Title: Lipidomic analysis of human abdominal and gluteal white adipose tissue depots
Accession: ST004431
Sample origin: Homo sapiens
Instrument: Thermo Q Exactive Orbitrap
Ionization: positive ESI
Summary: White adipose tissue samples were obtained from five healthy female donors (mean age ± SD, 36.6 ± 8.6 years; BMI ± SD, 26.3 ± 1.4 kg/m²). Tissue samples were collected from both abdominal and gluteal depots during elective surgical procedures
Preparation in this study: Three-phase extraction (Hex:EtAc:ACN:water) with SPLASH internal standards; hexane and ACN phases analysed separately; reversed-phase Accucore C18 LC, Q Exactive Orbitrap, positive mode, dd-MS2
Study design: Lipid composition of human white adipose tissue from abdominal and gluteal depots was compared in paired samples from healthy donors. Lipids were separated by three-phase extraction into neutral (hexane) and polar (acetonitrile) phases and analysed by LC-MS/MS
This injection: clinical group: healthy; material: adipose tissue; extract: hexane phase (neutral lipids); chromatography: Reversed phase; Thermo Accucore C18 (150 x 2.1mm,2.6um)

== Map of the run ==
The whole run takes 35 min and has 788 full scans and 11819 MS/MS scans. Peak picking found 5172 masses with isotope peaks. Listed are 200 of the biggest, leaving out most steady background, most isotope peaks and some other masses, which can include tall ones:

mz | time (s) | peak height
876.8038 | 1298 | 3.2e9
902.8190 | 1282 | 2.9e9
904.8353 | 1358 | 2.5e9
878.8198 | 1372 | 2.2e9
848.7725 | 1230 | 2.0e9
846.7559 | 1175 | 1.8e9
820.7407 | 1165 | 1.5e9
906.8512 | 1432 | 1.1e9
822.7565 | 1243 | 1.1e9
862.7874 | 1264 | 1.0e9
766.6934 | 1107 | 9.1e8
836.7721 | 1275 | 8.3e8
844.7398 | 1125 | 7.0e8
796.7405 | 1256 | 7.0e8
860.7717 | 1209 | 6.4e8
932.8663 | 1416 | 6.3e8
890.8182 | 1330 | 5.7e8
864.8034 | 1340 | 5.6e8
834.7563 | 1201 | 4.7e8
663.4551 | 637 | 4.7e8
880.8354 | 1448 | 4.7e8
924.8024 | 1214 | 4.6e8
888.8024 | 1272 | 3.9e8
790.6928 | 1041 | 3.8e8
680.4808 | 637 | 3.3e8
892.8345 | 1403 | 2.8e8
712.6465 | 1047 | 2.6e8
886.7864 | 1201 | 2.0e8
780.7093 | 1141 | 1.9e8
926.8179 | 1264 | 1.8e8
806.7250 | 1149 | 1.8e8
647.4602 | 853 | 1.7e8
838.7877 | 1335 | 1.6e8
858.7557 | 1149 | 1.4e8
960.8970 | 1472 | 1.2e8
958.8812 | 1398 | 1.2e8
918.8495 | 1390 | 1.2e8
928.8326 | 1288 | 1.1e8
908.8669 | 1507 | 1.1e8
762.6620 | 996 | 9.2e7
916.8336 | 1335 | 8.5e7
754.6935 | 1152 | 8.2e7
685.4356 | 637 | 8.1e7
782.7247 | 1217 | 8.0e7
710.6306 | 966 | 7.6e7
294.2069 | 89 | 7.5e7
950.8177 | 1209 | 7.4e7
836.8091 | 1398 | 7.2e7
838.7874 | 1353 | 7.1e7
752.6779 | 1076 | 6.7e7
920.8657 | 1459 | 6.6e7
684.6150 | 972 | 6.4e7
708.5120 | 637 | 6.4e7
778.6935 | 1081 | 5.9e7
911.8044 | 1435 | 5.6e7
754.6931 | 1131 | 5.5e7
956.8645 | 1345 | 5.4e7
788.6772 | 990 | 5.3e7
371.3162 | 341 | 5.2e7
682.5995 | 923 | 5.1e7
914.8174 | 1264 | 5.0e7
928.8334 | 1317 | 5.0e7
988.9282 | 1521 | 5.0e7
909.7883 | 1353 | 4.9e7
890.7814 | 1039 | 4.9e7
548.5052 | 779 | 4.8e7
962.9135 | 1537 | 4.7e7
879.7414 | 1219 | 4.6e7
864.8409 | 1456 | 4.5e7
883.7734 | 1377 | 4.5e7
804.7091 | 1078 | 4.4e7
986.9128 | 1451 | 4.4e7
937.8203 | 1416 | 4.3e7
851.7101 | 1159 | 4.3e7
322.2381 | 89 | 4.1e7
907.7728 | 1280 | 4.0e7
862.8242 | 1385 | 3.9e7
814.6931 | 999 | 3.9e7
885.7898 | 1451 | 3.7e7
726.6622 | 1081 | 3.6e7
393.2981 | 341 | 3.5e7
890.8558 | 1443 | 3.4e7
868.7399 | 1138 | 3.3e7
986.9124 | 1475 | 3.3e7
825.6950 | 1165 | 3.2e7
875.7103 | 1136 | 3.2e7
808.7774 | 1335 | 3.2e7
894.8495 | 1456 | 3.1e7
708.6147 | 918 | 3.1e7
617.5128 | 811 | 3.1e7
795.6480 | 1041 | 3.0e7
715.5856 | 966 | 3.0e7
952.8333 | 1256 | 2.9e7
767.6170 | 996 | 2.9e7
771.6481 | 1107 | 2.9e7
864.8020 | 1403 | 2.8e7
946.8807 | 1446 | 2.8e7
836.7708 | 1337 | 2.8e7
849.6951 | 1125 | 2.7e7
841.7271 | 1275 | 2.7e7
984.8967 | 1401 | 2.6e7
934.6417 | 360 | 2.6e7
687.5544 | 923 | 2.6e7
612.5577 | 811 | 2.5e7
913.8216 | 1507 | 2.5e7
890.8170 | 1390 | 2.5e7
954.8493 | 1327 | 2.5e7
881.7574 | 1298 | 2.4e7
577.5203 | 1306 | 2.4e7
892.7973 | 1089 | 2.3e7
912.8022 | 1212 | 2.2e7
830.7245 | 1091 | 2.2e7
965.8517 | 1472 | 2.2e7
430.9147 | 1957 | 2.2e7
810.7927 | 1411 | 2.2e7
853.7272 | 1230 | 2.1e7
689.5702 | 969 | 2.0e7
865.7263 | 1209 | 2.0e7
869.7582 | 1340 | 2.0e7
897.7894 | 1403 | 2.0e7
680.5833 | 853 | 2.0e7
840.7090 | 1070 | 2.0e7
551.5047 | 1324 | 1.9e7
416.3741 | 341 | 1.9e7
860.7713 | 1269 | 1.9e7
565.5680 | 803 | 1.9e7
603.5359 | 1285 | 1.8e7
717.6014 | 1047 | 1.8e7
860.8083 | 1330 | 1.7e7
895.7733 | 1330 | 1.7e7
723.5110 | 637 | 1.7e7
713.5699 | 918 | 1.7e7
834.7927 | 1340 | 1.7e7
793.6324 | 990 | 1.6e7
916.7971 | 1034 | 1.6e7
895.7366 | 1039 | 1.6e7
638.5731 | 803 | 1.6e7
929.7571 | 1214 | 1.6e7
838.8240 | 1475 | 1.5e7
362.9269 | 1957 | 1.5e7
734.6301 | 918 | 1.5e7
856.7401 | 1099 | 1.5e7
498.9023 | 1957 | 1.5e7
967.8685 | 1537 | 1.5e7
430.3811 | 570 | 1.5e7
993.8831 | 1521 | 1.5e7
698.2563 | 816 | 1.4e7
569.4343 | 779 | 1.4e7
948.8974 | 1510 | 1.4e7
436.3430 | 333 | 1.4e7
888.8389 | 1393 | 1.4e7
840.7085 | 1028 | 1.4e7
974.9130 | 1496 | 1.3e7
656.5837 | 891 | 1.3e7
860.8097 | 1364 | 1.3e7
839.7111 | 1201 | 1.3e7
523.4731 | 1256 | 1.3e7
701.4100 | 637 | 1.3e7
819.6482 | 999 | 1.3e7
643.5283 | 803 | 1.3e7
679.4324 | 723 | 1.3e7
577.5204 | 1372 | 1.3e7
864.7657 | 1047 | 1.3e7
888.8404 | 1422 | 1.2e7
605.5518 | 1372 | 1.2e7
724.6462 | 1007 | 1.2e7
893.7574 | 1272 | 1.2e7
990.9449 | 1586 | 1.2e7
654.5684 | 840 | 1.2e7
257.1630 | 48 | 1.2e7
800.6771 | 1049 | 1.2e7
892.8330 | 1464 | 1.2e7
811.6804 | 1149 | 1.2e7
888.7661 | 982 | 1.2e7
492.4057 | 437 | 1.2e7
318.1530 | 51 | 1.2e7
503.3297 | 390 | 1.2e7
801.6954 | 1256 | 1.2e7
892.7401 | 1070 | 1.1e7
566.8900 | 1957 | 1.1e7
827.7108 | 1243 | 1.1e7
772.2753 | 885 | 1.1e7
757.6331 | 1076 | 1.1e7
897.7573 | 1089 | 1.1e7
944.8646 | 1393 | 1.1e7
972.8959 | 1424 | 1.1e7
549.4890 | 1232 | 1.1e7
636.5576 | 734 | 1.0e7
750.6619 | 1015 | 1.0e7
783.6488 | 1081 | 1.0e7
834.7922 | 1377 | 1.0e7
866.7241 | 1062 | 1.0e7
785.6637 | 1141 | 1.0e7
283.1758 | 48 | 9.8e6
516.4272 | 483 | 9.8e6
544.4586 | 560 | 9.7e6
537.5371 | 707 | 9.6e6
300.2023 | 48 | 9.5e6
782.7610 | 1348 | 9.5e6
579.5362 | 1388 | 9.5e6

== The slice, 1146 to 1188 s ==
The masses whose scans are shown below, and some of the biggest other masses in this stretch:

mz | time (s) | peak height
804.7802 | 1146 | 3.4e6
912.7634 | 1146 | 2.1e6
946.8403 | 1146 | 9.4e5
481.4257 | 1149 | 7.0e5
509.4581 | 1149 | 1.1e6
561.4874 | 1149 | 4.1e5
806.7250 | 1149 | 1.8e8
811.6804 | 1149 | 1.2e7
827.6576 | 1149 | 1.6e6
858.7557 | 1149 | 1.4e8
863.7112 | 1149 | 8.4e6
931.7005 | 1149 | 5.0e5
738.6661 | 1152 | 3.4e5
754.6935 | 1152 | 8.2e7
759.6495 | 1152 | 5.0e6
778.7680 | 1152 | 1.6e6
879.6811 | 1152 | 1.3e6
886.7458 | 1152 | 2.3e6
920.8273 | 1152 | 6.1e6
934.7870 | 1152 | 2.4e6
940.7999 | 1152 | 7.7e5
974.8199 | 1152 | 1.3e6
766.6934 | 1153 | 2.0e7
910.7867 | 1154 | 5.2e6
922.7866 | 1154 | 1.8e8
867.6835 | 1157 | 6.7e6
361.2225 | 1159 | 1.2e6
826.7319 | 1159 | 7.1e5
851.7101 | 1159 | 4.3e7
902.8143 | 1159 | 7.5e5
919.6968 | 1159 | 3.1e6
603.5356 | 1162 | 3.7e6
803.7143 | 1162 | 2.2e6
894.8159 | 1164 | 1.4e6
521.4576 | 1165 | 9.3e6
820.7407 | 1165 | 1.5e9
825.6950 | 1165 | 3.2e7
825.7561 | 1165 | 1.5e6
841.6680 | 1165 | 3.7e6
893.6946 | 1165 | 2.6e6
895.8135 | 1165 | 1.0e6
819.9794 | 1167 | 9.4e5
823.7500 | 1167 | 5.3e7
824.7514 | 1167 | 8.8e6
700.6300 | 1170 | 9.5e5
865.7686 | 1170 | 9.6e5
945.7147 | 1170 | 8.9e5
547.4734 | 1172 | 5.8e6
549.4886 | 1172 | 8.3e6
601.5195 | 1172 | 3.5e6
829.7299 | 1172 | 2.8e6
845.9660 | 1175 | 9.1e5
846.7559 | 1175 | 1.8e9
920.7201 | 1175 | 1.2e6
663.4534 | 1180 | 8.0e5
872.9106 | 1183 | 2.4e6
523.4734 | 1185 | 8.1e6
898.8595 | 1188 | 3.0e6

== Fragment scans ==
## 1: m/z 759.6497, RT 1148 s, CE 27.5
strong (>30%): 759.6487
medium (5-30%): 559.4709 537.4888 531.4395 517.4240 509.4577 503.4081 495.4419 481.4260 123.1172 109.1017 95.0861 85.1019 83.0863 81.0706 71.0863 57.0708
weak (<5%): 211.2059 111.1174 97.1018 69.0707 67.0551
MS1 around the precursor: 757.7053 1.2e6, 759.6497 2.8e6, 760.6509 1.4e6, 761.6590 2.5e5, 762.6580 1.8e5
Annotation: Ion formula probably C46H88NaO6+.

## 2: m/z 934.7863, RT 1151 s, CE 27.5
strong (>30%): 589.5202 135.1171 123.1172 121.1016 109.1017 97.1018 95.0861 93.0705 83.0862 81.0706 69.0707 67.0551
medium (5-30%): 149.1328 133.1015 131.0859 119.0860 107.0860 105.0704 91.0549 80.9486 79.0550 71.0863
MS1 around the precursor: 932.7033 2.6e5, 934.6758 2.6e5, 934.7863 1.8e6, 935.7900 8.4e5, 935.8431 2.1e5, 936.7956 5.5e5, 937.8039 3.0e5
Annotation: [M+NH4]+ of TG 57:8, C60H100O6 (rule-based lipid annotation).

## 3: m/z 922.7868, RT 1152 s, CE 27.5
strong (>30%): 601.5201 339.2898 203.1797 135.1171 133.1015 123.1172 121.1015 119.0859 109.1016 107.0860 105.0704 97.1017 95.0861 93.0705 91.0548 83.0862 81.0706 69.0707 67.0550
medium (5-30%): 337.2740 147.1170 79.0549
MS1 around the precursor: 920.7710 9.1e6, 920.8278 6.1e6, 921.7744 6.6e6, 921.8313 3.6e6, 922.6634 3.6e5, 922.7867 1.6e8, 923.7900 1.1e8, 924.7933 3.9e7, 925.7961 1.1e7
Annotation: Lipid: TG 56:7 (C59H100O6, [M+NH4]+).

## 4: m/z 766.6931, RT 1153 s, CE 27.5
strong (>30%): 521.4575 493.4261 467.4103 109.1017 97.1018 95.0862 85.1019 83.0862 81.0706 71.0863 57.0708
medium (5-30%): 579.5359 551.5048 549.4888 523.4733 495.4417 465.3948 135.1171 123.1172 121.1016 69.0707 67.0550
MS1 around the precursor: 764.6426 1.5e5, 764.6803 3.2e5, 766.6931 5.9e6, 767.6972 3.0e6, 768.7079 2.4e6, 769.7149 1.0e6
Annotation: triacylglycerol; TG 44:1; C47H88O6; [M+NH4]+.

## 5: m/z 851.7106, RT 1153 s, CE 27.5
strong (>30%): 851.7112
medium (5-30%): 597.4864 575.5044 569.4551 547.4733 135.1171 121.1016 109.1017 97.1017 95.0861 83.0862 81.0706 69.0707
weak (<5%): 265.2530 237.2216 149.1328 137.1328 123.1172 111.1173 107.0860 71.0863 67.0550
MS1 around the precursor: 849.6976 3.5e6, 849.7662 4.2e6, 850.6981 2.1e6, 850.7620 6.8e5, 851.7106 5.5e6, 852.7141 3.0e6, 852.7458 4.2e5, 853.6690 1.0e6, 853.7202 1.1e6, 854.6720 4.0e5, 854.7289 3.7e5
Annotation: Ion C53H96NaO6+, likely [M+Na]+ of C53H96O6; structure open. (p = 0.92)

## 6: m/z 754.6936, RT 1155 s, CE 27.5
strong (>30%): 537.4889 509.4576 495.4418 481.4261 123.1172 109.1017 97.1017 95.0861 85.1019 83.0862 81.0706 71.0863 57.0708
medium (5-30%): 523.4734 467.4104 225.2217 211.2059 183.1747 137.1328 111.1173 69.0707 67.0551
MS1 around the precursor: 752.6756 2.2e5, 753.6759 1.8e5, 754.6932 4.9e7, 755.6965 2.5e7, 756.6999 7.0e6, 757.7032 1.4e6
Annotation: Lipid: TG 43:0 (C46H88O6, [M+NH4]+). Only the total of carbons and double bonds is known.

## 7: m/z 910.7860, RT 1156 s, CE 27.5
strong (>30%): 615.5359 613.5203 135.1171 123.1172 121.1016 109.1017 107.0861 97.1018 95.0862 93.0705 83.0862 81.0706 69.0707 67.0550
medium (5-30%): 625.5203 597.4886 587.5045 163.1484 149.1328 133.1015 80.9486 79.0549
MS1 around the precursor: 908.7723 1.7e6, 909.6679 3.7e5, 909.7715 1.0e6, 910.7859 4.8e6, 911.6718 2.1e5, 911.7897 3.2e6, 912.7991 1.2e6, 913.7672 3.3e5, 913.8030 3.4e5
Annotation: Lipid: TG 55:6 (C58H100O6, [M+NH4]+).

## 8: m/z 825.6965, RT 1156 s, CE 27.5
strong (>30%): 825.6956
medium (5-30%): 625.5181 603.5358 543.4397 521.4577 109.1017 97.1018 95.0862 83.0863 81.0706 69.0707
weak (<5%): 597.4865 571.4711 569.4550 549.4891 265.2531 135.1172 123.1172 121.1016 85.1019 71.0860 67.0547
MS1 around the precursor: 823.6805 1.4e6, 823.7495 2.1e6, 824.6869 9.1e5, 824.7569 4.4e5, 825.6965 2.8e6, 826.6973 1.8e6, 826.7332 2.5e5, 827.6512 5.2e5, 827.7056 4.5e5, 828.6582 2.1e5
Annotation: Ion C51H94NaO6+, likely [M+Na]+ of C51H94O6; structure open. (p = 0.92) Likely class: Glycerolipids.

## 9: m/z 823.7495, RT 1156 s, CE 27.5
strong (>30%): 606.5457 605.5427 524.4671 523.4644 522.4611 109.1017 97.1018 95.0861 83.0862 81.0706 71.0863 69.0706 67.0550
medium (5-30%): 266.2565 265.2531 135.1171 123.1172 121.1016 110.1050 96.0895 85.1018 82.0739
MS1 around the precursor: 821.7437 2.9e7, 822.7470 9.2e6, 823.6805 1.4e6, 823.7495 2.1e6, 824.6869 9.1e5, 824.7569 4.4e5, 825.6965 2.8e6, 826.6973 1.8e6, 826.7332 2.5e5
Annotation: The ion is C50H99N2O6+. Another ion of the same compound would help confirm this. (p = 0.96)

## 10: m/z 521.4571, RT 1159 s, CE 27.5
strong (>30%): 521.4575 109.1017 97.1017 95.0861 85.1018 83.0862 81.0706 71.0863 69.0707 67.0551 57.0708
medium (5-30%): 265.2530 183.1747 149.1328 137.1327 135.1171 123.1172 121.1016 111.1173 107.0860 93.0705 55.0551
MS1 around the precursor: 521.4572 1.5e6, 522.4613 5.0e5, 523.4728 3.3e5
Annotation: Appears at about the same time as scan 8, which has this ion among its fragments, so it may be a piece broken off in the ion source. Without that clue: Ion C33H61O4+, likely [M+H-H2O]+ of C33H62O5; structure open. (p = 0.92)

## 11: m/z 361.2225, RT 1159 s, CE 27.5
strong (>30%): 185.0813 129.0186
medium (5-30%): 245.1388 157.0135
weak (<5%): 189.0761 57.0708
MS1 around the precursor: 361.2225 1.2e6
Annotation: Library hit: Tributyl citrate; C18H32O7; [M+H]+; C(CCC)OC(=O)C(O)(CC(=O)OCCCC)CC(=O)OCCCC.

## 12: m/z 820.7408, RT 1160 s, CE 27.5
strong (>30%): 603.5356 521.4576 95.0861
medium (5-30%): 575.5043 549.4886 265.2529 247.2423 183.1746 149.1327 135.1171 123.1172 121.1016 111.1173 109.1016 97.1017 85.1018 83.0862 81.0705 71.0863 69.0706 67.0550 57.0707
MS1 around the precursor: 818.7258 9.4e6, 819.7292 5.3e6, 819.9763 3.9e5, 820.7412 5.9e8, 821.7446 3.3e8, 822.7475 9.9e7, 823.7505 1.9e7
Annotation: Elutes with scan 8, and the two masses fit one molecule, C51H94O6, as [M+Na]+ there and [M+NH4]+ here. triacylglycerol; TG 48:2; C51H94O6; [M+NH4]+. Only the total of carbons and double bonds is known.

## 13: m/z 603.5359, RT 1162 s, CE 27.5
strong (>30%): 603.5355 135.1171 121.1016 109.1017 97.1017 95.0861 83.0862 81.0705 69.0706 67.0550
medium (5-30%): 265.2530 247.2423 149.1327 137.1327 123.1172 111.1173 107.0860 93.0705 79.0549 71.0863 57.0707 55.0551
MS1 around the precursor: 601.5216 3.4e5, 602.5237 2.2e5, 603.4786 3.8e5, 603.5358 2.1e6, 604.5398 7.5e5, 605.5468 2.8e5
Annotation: The ion is C39H71O4+. (p = 1.00)

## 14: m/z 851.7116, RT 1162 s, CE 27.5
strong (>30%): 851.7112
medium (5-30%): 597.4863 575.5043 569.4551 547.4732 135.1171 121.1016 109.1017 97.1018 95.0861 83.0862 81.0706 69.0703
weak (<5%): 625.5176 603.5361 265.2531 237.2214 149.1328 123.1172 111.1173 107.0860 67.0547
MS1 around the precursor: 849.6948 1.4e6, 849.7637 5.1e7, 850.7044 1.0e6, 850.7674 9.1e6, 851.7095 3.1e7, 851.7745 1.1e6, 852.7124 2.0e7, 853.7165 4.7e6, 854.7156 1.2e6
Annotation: Ion C53H96NaO6+, likely [M+Na]+ of C53H96O6; structure open. (p = 0.91)

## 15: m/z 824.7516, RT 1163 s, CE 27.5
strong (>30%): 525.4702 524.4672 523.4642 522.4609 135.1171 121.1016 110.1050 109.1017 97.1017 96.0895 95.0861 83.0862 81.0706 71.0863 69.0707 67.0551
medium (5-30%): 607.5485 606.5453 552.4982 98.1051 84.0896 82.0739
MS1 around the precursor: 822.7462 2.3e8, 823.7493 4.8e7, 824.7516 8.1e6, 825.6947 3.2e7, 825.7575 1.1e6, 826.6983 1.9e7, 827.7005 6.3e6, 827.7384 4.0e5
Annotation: Small ions: 109.1017 C8H13+, 95.0861 C7H11+, 83.0862 C6H11+, 81.0706 C6H9+, 69.0707 C5H9+.

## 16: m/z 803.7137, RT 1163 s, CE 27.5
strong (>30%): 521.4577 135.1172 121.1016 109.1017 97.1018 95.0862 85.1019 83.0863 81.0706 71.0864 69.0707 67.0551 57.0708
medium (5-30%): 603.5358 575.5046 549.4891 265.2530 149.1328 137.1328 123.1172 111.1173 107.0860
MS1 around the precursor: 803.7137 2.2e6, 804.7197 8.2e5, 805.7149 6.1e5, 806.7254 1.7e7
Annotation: Comes out with scan 12, and together they fit one molecule, C51H94O6, as [M+NH4]+ there and [M+H]+ here. That would make the ion C51H95O6+.

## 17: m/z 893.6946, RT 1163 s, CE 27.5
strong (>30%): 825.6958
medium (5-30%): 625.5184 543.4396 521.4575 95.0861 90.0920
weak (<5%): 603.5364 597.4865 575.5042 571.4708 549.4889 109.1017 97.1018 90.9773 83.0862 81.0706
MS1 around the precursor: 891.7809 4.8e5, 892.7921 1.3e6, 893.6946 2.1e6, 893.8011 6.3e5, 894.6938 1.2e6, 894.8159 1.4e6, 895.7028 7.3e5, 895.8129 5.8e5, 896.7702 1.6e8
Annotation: Small ions: 95.0861 C7H11+, 90.0920 C4H12NO+.

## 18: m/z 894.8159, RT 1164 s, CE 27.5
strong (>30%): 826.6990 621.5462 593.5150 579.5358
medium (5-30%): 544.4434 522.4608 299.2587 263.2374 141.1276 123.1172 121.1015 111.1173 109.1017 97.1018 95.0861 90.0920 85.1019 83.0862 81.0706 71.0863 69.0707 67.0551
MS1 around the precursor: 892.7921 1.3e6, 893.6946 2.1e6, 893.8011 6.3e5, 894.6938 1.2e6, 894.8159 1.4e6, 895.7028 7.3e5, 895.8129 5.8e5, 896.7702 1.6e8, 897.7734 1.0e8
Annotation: The ion is C55H108NO7+. (p = 0.96)

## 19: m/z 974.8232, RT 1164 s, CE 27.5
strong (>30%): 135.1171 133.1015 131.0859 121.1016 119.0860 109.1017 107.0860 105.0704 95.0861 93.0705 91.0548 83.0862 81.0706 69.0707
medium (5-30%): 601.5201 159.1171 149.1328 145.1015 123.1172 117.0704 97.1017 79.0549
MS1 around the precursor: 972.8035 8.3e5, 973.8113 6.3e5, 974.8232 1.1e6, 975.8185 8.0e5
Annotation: Ion formula probably C63H108NO6+.

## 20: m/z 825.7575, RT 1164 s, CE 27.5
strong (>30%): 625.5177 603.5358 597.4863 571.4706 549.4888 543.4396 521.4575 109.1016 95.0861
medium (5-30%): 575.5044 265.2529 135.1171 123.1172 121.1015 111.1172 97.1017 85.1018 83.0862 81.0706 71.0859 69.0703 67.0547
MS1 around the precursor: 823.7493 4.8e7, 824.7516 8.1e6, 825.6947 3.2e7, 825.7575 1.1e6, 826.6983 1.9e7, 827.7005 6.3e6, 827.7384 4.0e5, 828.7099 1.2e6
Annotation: Small ions: 109.1016 C8H13+, 97.1017 C7H13+, 95.0861 C7H11+, 83.0862 C6H11+, 81.0706 C6H9+. The spectrum may be mixed.

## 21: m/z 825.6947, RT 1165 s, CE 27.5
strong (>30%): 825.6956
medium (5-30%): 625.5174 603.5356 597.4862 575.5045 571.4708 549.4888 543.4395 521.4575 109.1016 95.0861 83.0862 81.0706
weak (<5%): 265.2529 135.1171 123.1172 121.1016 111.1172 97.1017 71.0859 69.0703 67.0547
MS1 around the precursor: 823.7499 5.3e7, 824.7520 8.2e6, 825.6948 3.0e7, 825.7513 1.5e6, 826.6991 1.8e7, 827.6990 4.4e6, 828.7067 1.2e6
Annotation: Appears at about the same time as scan 12, and together they fit one molecule, C51H94O6, as [M+NH4]+ there and [M+Na]+ here. That would make the ion C51H94NaO6+.

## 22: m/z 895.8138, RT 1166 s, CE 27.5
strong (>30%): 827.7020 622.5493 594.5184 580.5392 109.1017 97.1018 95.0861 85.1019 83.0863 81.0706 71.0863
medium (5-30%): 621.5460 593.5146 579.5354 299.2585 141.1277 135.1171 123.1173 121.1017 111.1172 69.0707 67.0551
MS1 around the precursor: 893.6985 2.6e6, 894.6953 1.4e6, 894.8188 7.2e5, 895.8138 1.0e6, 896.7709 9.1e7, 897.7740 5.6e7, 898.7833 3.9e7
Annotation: Ion formula probably C55H108NO7+. What was isolated is the M+1 isotope of that ion. (p = 0.84)

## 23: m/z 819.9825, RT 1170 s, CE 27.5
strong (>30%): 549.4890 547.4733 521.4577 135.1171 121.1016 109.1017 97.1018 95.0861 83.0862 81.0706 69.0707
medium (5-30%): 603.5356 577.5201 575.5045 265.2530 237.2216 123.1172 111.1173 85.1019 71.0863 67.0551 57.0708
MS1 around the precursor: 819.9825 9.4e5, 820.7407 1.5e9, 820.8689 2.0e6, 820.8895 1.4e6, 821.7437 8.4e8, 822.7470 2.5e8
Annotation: Small ions: 109.1017 C8H13+, 97.1018 C7H13+, 95.0861 C7H11+, 83.0862 C6H11+, 81.0706 C6H9+. The spectrum may be mixed.

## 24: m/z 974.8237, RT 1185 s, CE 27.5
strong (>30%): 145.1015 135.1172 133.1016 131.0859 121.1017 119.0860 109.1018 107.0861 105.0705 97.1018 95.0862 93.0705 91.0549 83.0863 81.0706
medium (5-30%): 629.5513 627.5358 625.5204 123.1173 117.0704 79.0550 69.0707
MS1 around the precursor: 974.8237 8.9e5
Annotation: Lipid: TG 60:9 (C63H104O6, [M+NH4]+).

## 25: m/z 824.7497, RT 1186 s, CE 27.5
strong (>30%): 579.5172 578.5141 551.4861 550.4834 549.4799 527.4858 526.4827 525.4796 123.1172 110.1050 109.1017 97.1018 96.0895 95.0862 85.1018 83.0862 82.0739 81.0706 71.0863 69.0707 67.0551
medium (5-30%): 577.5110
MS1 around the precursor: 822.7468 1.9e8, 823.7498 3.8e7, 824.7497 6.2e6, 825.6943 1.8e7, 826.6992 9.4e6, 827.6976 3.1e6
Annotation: Small ions: 109.1017 C8H13+, 95.0862 C7H11+, 85.1018 C6H13+, 81.0706 C6H9+, 71.0863 C5H11+.

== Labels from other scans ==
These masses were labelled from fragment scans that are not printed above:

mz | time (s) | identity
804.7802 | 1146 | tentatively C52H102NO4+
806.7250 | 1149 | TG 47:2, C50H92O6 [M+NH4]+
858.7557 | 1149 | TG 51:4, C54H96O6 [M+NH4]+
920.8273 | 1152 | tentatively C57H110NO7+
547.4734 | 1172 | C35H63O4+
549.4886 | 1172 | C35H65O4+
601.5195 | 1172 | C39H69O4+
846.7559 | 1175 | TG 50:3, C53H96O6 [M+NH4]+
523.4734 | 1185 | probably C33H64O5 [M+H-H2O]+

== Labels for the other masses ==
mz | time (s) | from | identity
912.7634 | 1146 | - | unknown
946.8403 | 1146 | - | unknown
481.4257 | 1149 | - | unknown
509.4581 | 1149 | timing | probably an in-source fragment of the molecule that gives 754.6935 (TG 43:0)
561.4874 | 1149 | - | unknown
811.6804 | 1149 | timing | probably [M+Na]+ of the molecule that gives 806.7250 (TG 47:2)
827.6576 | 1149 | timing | probably [M+K]+ of the molecule that gives 806.7250 (TG 47:2)
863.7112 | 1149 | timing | probably [M+Na]+ of the molecule that gives 858.7557 (TG 51:4)
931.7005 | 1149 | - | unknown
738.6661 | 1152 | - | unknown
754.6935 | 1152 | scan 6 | TG 43:0, C46H88O6 [M+NH4]+
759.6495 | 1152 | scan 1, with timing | probably [M+Na]+ of the molecule that gives 754.6935 (TG 43:0)
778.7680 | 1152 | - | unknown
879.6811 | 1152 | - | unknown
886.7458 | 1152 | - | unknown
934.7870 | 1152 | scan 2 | TG 57:8, C60H100O6 [M+NH4]+
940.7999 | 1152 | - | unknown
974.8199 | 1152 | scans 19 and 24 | TG 60:9, C63H104O6 [M+NH4]+
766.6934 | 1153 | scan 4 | TG 44:1, C47H88O6 [M+NH4]+
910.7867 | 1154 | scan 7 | TG 55:6, C58H100O6 [M+NH4]+
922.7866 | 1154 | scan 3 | TG 56:7, C59H100O6 [M+NH4]+
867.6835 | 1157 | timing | probably [M+K]+ of the molecule that gives 851.7101 (C53H96O6)
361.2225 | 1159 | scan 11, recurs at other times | putatively Tributyl citrate, C18H32O7 [M+H]+, usually a lab contaminant (perhaps background, or a peak's tail)
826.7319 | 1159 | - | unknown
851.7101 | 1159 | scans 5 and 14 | probably C53H96O6 [M+Na]+
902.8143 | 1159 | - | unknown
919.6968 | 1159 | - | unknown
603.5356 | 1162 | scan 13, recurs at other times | C39H71O4+ (perhaps background, or a peak's tail)
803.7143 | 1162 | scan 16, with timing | probably [M+H]+ of the molecule that gives 820.7407 (TG 48:2)
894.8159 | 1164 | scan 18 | C55H108NO7+
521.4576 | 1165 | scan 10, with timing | C33H61O4+, probably an in-source fragment of the molecule that gives 820.7407 (TG 48:2)
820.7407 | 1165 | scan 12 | TG 48:2, C51H94O6 [M+NH4]+
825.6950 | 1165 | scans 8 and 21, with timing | probably [M+Na]+ of the molecule that gives 820.7407 (TG 48:2)
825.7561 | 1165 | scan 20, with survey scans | probably an isotope peak of 820.7407
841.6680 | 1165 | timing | probably [M+K]+ of the molecule that gives 820.7407 (TG 48:2)
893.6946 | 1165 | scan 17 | unknown
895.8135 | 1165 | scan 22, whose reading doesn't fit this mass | unknown
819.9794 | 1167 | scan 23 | unknown
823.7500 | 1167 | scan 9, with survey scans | probably an isotope peak of 820.7407, and not the ion that its scan alone suggests
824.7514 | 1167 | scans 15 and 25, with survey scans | probably an isotope peak of 820.7407
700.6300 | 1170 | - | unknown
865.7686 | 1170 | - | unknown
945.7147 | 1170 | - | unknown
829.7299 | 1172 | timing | probably [M+H]+ of the molecule that gives 846.7559 (TG 50:3)
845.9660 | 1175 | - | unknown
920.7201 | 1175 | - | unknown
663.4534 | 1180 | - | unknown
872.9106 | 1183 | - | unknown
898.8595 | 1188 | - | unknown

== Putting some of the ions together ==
- At 1149 s, 3 masses probably come from one molecule, TG 47:2 (C50H92O6): 806.7250 [M+NH4]+, 811.6804 [M+Na]+ and 827.6576 [M+K]+.
- At 1149 s, 2 masses probably come from one molecule, TG 51:4 (C54H96O6): 858.7557 [M+NH4]+ and 863.7112 [M+Na]+.
- At 1152 s, 3 masses probably come from one molecule, TG 43:0 (C46H88O6): 754.6935 [M+NH4]+, 759.6495 [M+Na]+ and 509.4581 fragment.
- At 1159 s, 2 masses probably come from one molecule, C53H96O6: 851.7101 [M+Na]+ and 867.6835 [M+K]+.
- At 1165 s, 5 masses probably come from one molecule, TG 48:2 (C51H94O6): 820.7407 [M+NH4]+, 803.7143 [M+H]+, 825.6950 [M+Na]+, 841.6680 [M+K]+ and 521.4576 fragment.
- At 1175 s, 2 masses probably come from one molecule, TG 50:3 (C53H96O6): 846.7559 [M+NH4]+ and 829.7299 [M+H]+.